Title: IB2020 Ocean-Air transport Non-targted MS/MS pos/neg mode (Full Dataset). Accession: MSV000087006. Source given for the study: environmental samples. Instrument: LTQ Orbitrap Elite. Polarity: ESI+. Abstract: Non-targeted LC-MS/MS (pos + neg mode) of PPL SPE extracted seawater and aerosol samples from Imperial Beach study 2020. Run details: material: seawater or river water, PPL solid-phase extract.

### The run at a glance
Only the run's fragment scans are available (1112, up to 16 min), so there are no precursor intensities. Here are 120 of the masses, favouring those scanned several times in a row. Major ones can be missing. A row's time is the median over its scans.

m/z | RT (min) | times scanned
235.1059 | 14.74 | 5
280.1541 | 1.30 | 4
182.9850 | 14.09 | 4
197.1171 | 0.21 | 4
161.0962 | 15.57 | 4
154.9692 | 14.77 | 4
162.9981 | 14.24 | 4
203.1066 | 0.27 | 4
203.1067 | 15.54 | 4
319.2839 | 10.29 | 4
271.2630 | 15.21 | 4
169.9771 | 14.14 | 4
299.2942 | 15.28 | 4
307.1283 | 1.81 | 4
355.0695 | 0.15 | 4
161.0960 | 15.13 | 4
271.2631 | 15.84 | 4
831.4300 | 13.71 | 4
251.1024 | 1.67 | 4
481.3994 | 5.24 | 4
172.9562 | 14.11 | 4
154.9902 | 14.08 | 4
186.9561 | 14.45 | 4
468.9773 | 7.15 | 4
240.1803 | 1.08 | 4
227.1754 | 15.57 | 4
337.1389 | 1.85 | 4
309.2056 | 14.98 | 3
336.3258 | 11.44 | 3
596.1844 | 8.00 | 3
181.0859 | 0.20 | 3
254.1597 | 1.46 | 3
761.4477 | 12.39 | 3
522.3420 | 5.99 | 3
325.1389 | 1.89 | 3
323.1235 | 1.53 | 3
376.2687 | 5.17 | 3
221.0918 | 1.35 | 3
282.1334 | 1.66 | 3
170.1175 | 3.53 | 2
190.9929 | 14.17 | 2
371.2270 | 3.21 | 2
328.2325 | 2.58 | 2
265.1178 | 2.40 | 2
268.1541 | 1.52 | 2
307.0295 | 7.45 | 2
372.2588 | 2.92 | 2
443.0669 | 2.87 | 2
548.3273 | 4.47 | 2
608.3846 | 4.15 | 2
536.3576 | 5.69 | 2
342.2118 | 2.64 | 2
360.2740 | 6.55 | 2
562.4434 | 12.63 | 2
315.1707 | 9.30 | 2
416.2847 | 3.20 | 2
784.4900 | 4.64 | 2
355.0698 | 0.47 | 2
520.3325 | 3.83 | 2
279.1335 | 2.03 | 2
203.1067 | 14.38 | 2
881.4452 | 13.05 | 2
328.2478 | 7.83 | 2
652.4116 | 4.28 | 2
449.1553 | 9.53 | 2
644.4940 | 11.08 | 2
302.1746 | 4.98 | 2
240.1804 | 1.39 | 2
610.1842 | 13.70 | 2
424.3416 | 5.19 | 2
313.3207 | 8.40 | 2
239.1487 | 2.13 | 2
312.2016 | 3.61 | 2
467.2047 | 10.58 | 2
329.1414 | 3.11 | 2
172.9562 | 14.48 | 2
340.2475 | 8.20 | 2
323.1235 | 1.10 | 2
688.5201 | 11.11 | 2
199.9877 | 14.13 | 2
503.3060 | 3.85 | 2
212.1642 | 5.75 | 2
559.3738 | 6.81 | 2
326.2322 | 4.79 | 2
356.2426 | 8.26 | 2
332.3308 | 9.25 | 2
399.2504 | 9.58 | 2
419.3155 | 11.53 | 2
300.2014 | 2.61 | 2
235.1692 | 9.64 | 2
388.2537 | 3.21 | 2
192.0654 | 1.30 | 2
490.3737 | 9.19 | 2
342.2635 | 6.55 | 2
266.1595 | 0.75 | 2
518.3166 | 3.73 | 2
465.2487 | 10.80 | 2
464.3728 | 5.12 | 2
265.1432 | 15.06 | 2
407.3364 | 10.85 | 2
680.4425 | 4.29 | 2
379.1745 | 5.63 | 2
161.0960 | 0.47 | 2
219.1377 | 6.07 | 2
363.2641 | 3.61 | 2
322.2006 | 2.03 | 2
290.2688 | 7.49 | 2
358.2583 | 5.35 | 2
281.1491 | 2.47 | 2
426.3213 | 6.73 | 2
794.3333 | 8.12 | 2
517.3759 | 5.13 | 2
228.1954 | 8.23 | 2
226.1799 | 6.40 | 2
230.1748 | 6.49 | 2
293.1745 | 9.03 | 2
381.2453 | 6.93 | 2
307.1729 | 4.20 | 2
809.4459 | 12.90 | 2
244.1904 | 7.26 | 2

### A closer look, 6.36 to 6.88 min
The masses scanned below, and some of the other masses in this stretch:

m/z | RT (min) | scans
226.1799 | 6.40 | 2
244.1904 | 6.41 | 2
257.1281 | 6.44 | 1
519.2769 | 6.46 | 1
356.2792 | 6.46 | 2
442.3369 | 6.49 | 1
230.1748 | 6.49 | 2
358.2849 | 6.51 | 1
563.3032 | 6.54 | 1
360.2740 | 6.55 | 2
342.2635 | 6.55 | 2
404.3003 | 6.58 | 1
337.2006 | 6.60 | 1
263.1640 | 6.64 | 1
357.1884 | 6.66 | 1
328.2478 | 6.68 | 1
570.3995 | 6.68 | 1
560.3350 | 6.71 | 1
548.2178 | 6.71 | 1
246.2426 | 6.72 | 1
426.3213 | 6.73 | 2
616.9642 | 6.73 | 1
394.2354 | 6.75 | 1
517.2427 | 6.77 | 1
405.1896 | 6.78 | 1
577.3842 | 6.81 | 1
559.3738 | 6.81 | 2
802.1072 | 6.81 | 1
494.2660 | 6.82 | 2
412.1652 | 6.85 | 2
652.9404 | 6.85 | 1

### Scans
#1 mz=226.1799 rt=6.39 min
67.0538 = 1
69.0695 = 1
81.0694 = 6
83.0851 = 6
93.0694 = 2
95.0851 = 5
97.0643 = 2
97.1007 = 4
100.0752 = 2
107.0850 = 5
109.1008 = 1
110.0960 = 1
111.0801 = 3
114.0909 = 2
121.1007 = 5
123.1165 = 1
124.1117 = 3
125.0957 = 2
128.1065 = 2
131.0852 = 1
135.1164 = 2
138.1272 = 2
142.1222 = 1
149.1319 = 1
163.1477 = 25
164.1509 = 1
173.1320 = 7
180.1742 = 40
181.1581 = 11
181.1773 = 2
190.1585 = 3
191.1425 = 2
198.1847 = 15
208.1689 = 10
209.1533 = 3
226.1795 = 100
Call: Composition C13H24NO2+; not identified further. Confidence 1.00.
Peak formulas, by exact mass:
81.0694: C6H9+
83.0851: C6H11+
93.0694: C7H9+
95.0851: C7H11+
97.0643: C6H9O+
97.1007: C7H13+
100.0752: C5H10NO+
107.0850: C8H11+
111.0801: C7H11O+
114.0909: C6H12NO+
121.1007: C9H13+
124.1117: C8H14N+
128.1065: C7H14NO+
138.1272: C9H16N+
163.1477: C12H19+
173.1320: C13H17+
180.1742: C12H22N+
181.1581: C12H21O+
190.1585: C13H20N+
191.1425: C13H19O+
198.1847: C12H24NO+
208.1689: C13H22NO+
209.1533: C13H21O2+
226.1795: C13H24NO2+ (precursor)

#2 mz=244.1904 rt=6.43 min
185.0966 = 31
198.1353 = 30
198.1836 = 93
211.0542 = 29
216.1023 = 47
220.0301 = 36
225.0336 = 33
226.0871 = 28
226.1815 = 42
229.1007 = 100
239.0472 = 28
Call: Composition C13H26NO3+; not identified further. A better scan would help confirm this.

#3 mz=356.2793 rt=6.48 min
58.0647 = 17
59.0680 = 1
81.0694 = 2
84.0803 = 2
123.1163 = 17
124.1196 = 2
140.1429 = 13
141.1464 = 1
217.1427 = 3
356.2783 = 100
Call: Composition C20H38NO4+; not identified further. Confidence 1.00. Likely class: Fatty Acyls.
Peak formulas, by exact mass:
58.0647: C3H8N+
81.0694: C6H9+
84.0803: C5H10N+
123.1163: C9H15+
140.1429: C9H18N+
217.1427: C11H21O4+
356.2783: C20H38NO4+ (precursor)

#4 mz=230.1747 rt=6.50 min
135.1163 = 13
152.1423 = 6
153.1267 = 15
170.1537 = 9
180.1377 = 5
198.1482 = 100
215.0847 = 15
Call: Composition C12H24NO3+; not identified further. Confidence 0.99.
Peak formulas, by exact mass:
135.1163: C10H15+
152.1423: C10H18N+
153.1267: C10H17O+
170.1537: C10H20NO+
180.1377: C11H18NO+
198.1482: C11H20NO2+

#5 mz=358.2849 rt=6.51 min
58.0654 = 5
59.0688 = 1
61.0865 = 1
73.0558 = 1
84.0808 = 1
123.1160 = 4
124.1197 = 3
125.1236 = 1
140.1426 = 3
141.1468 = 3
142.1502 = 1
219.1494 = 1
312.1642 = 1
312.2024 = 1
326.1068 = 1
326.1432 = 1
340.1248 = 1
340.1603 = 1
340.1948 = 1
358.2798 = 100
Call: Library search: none. No confident formula. Small ions: 140.1426 C9H18N+, 123.1160 C9H15+, 84.0808 C5H10N+.

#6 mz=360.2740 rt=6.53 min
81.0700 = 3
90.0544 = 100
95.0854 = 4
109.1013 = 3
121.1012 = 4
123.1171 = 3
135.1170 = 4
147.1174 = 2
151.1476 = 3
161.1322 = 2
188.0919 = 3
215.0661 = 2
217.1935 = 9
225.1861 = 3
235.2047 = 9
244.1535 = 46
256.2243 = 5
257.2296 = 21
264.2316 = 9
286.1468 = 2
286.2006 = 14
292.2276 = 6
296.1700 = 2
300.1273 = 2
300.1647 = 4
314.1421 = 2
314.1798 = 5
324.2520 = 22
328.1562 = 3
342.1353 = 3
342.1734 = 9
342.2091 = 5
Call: Likely formula C19H37NO5 ([M+H]+, ion C19H38NO5+). Confidence 0.93. Likely class: Carboxylic acids and derivatives.
Peak formulas, by exact mass:
90.0544: C3H8NO2+
217.1935: C16H25+
235.2047: C16H27O+
244.1535: C12H22NO4+
264.2316: C17H30NO+
286.2006: C15H28NO4+
324.2520: C19H34NO3+

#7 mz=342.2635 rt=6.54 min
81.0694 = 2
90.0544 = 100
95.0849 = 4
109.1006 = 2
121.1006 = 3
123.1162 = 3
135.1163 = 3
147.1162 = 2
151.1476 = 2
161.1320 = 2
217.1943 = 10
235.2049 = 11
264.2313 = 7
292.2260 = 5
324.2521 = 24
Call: Composition C19H36NO4+; not identified further. Confidence 1.00.
Peak formulas, by exact mass:
90.0544: C3H8NO2+
217.1943: C16H25+
235.2049: C16H27O+
264.2313: C17H30NO+
292.2260: C18H30NO2+
324.2521: C19H34NO3+

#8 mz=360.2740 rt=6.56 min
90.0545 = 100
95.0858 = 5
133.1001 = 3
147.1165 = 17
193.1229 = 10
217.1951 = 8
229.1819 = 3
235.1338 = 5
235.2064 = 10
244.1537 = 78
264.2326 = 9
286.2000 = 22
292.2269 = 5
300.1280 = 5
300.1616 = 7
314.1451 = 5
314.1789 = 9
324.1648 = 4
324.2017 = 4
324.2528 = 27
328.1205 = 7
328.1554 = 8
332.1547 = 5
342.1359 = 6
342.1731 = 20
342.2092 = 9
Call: Likely formula C19H37NO5 ([M+H]+, ion C19H38NO5+). Confidence 0.93. Likely class: Carboxylic acids and derivatives.
Peak formulas, by exact mass:
90.0545: C3H8NO2+
95.0858: C7H11+
147.1165: C11H15+
244.1537: C12H22NO4+
286.2000: C15H28NO4+
324.2528: C19H34NO3+

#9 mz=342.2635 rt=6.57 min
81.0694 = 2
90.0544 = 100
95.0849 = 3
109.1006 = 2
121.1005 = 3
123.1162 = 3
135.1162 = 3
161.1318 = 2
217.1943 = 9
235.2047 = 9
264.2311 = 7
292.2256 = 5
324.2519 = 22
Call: Composition C19H36NO4+; not identified further. Confidence 1.00.
Peak formulas, by exact mass:
90.0544: C3H8NO2+
217.1943: C16H25+
235.2047: C16H27O+
264.2311: C17H30NO+
292.2256: C18H30NO2+
324.2519: C19H34NO3+

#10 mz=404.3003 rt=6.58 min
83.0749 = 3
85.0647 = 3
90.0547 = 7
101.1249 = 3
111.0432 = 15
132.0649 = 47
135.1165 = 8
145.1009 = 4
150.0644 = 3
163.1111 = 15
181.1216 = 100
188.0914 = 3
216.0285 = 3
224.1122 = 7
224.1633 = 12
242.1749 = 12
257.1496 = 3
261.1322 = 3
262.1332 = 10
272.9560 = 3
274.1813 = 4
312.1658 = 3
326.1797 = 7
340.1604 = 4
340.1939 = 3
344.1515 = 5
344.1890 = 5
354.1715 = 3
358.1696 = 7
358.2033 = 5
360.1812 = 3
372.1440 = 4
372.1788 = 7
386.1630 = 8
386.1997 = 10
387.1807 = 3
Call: Tentative composition C21H42NO6+. Confidence 0.61.
Peak formulas, by exact mass:
90.0547: C3H8NO2+
111.0432: C6H7O2+
132.0649: C5H10NO3+
135.1165: C10H15+
145.1009: C11H13+
163.1111: C11H15O+
181.1216: C11H17O2+
224.1122: C8H18NO6+

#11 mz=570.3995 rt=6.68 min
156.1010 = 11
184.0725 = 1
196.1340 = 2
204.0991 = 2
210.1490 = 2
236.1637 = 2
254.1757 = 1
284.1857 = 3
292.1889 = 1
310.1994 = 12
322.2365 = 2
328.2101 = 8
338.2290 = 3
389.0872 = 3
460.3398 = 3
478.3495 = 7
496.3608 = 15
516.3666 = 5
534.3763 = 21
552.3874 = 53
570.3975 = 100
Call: Likely formula C31H55NO8 ([M+H]+, ion C31H56NO8+). Confidence 0.75.
Peak formulas, by exact mass:
156.1010: C8H14NO2+
310.1994: C17H28NO4+
322.2365: C19H32NO3+
328.2101: C17H30NO5+
460.3398: C28H46NO4+
478.3495: C28H48NO5+
496.3608: C28H50NO6+
516.3666: C31H50NO5+
534.3763: C31H52NO6+
552.3874: C31H54NO7+
570.3975: C31H56NO8+ (precursor)

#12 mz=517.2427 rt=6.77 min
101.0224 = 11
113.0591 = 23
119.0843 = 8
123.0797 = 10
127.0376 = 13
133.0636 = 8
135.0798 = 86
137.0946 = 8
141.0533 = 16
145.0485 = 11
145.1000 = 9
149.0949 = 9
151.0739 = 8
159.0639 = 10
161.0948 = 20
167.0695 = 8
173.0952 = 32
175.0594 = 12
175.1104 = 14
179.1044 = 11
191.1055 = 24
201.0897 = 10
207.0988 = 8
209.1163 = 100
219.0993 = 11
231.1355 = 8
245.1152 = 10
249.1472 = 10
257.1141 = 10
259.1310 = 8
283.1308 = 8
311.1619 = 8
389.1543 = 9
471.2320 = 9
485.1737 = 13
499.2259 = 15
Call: Tentative composition C28H37O9+. Confidence 0.76.
Peak formulas, by exact mass:
101.0224: C4H5O3+
113.0591: C6H9O2+
119.0843: C9H11+
123.0797: C8H11O+
127.0376: C6H7O3+
133.0636: C9H9O+
135.0798: C9H11O+
137.0946: C9H13O+
141.0533: C7H9O3+
145.0485: C6H9O4+
145.1000: C11H13+
149.0949: C10H13O+
151.0739: C9H11O2+
159.0639: C7H11O4+
161.0948: C11H13O+
167.0695: C9H11O3+
173.0952: C12H13O+
175.0594: C7H11O5+
175.1104: C12H15O+
191.1055: C12H15O2+
201.0897: C13H13O2+
209.1163: C12H17O3+
245.1152: C15H17O3+
249.1472: C15H21O3+
259.1310: C16H19O3+
283.1308: C18H19O3+
311.1619: C20H23O3+

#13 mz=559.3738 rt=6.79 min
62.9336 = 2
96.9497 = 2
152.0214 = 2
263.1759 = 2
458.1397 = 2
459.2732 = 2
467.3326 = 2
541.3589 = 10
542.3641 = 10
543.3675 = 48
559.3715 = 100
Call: Tentative composition C32H51N2O6+. A better scan would help confirm this.

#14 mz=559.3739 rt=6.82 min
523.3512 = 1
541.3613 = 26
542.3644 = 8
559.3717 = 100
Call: Tentative composition C32H51N2O6+. Confidence 0.57.
Peak formulas, by exact mass:
541.3613: C32H49N2O5+
559.3717: C32H51N2O6+ (precursor)
Structure candidates for C32H50N2O6 [M+H]+, most likely first:
CC1CC(C)CC(C)C(O)C(C#N)=CC=CCC(C2CCCC2C(=O)N2CCOCC2)OC(=O)CC(O)C(C)C1: 12%
CC1(C)CC(C(CC(=O)O)NC(=O)CON=C2C=C3CCC4C(CCC5(C)C4CCC5(C)O)C3(C)CC2)CCO1: 4%
none of these: 84%

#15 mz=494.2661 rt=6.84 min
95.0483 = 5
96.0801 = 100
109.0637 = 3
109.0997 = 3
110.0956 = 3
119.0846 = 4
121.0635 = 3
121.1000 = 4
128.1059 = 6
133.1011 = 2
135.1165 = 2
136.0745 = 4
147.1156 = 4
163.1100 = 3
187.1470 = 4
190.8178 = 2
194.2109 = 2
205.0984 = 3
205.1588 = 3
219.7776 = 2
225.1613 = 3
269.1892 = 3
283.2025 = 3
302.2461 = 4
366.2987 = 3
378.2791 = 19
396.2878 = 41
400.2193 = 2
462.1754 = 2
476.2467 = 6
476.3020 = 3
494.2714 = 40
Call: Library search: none. No confident formula. Precursor loses H3PO4 to 396.2878. Small ions: 128.1059 C7H14NO+, 96.0801 C6H10N+, 95.0483 C6H7O+.

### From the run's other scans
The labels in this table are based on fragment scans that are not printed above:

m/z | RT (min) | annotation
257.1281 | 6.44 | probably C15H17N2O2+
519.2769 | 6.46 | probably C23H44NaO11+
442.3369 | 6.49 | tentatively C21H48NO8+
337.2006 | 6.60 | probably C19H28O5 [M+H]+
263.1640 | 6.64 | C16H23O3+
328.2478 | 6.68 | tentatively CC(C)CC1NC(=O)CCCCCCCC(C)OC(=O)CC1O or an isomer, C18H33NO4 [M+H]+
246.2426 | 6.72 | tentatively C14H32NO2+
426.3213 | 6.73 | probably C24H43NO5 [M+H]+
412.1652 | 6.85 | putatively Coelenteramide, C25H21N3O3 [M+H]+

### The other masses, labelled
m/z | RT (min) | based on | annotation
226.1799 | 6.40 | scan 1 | C13H24NO2+
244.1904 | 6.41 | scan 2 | probably C13H26NO3+
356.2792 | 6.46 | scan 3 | C20H38NO4+
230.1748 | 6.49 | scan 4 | C12H24NO3+
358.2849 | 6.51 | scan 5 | not assigned
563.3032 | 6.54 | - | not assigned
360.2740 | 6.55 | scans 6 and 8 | probably C19H37NO5 [M+H]+
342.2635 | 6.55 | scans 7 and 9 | C19H36NO4+
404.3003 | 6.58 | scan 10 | tentatively C21H42NO6+
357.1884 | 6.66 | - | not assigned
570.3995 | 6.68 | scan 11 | probably C31H55NO8 [M+H]+
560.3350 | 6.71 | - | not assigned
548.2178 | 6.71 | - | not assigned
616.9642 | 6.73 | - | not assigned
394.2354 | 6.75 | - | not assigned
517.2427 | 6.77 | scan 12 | tentatively C28H37O9+
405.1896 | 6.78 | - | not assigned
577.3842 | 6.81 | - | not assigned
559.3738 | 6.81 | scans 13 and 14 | tentatively C32H51N2O6+
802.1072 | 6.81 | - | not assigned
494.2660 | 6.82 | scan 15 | not assigned
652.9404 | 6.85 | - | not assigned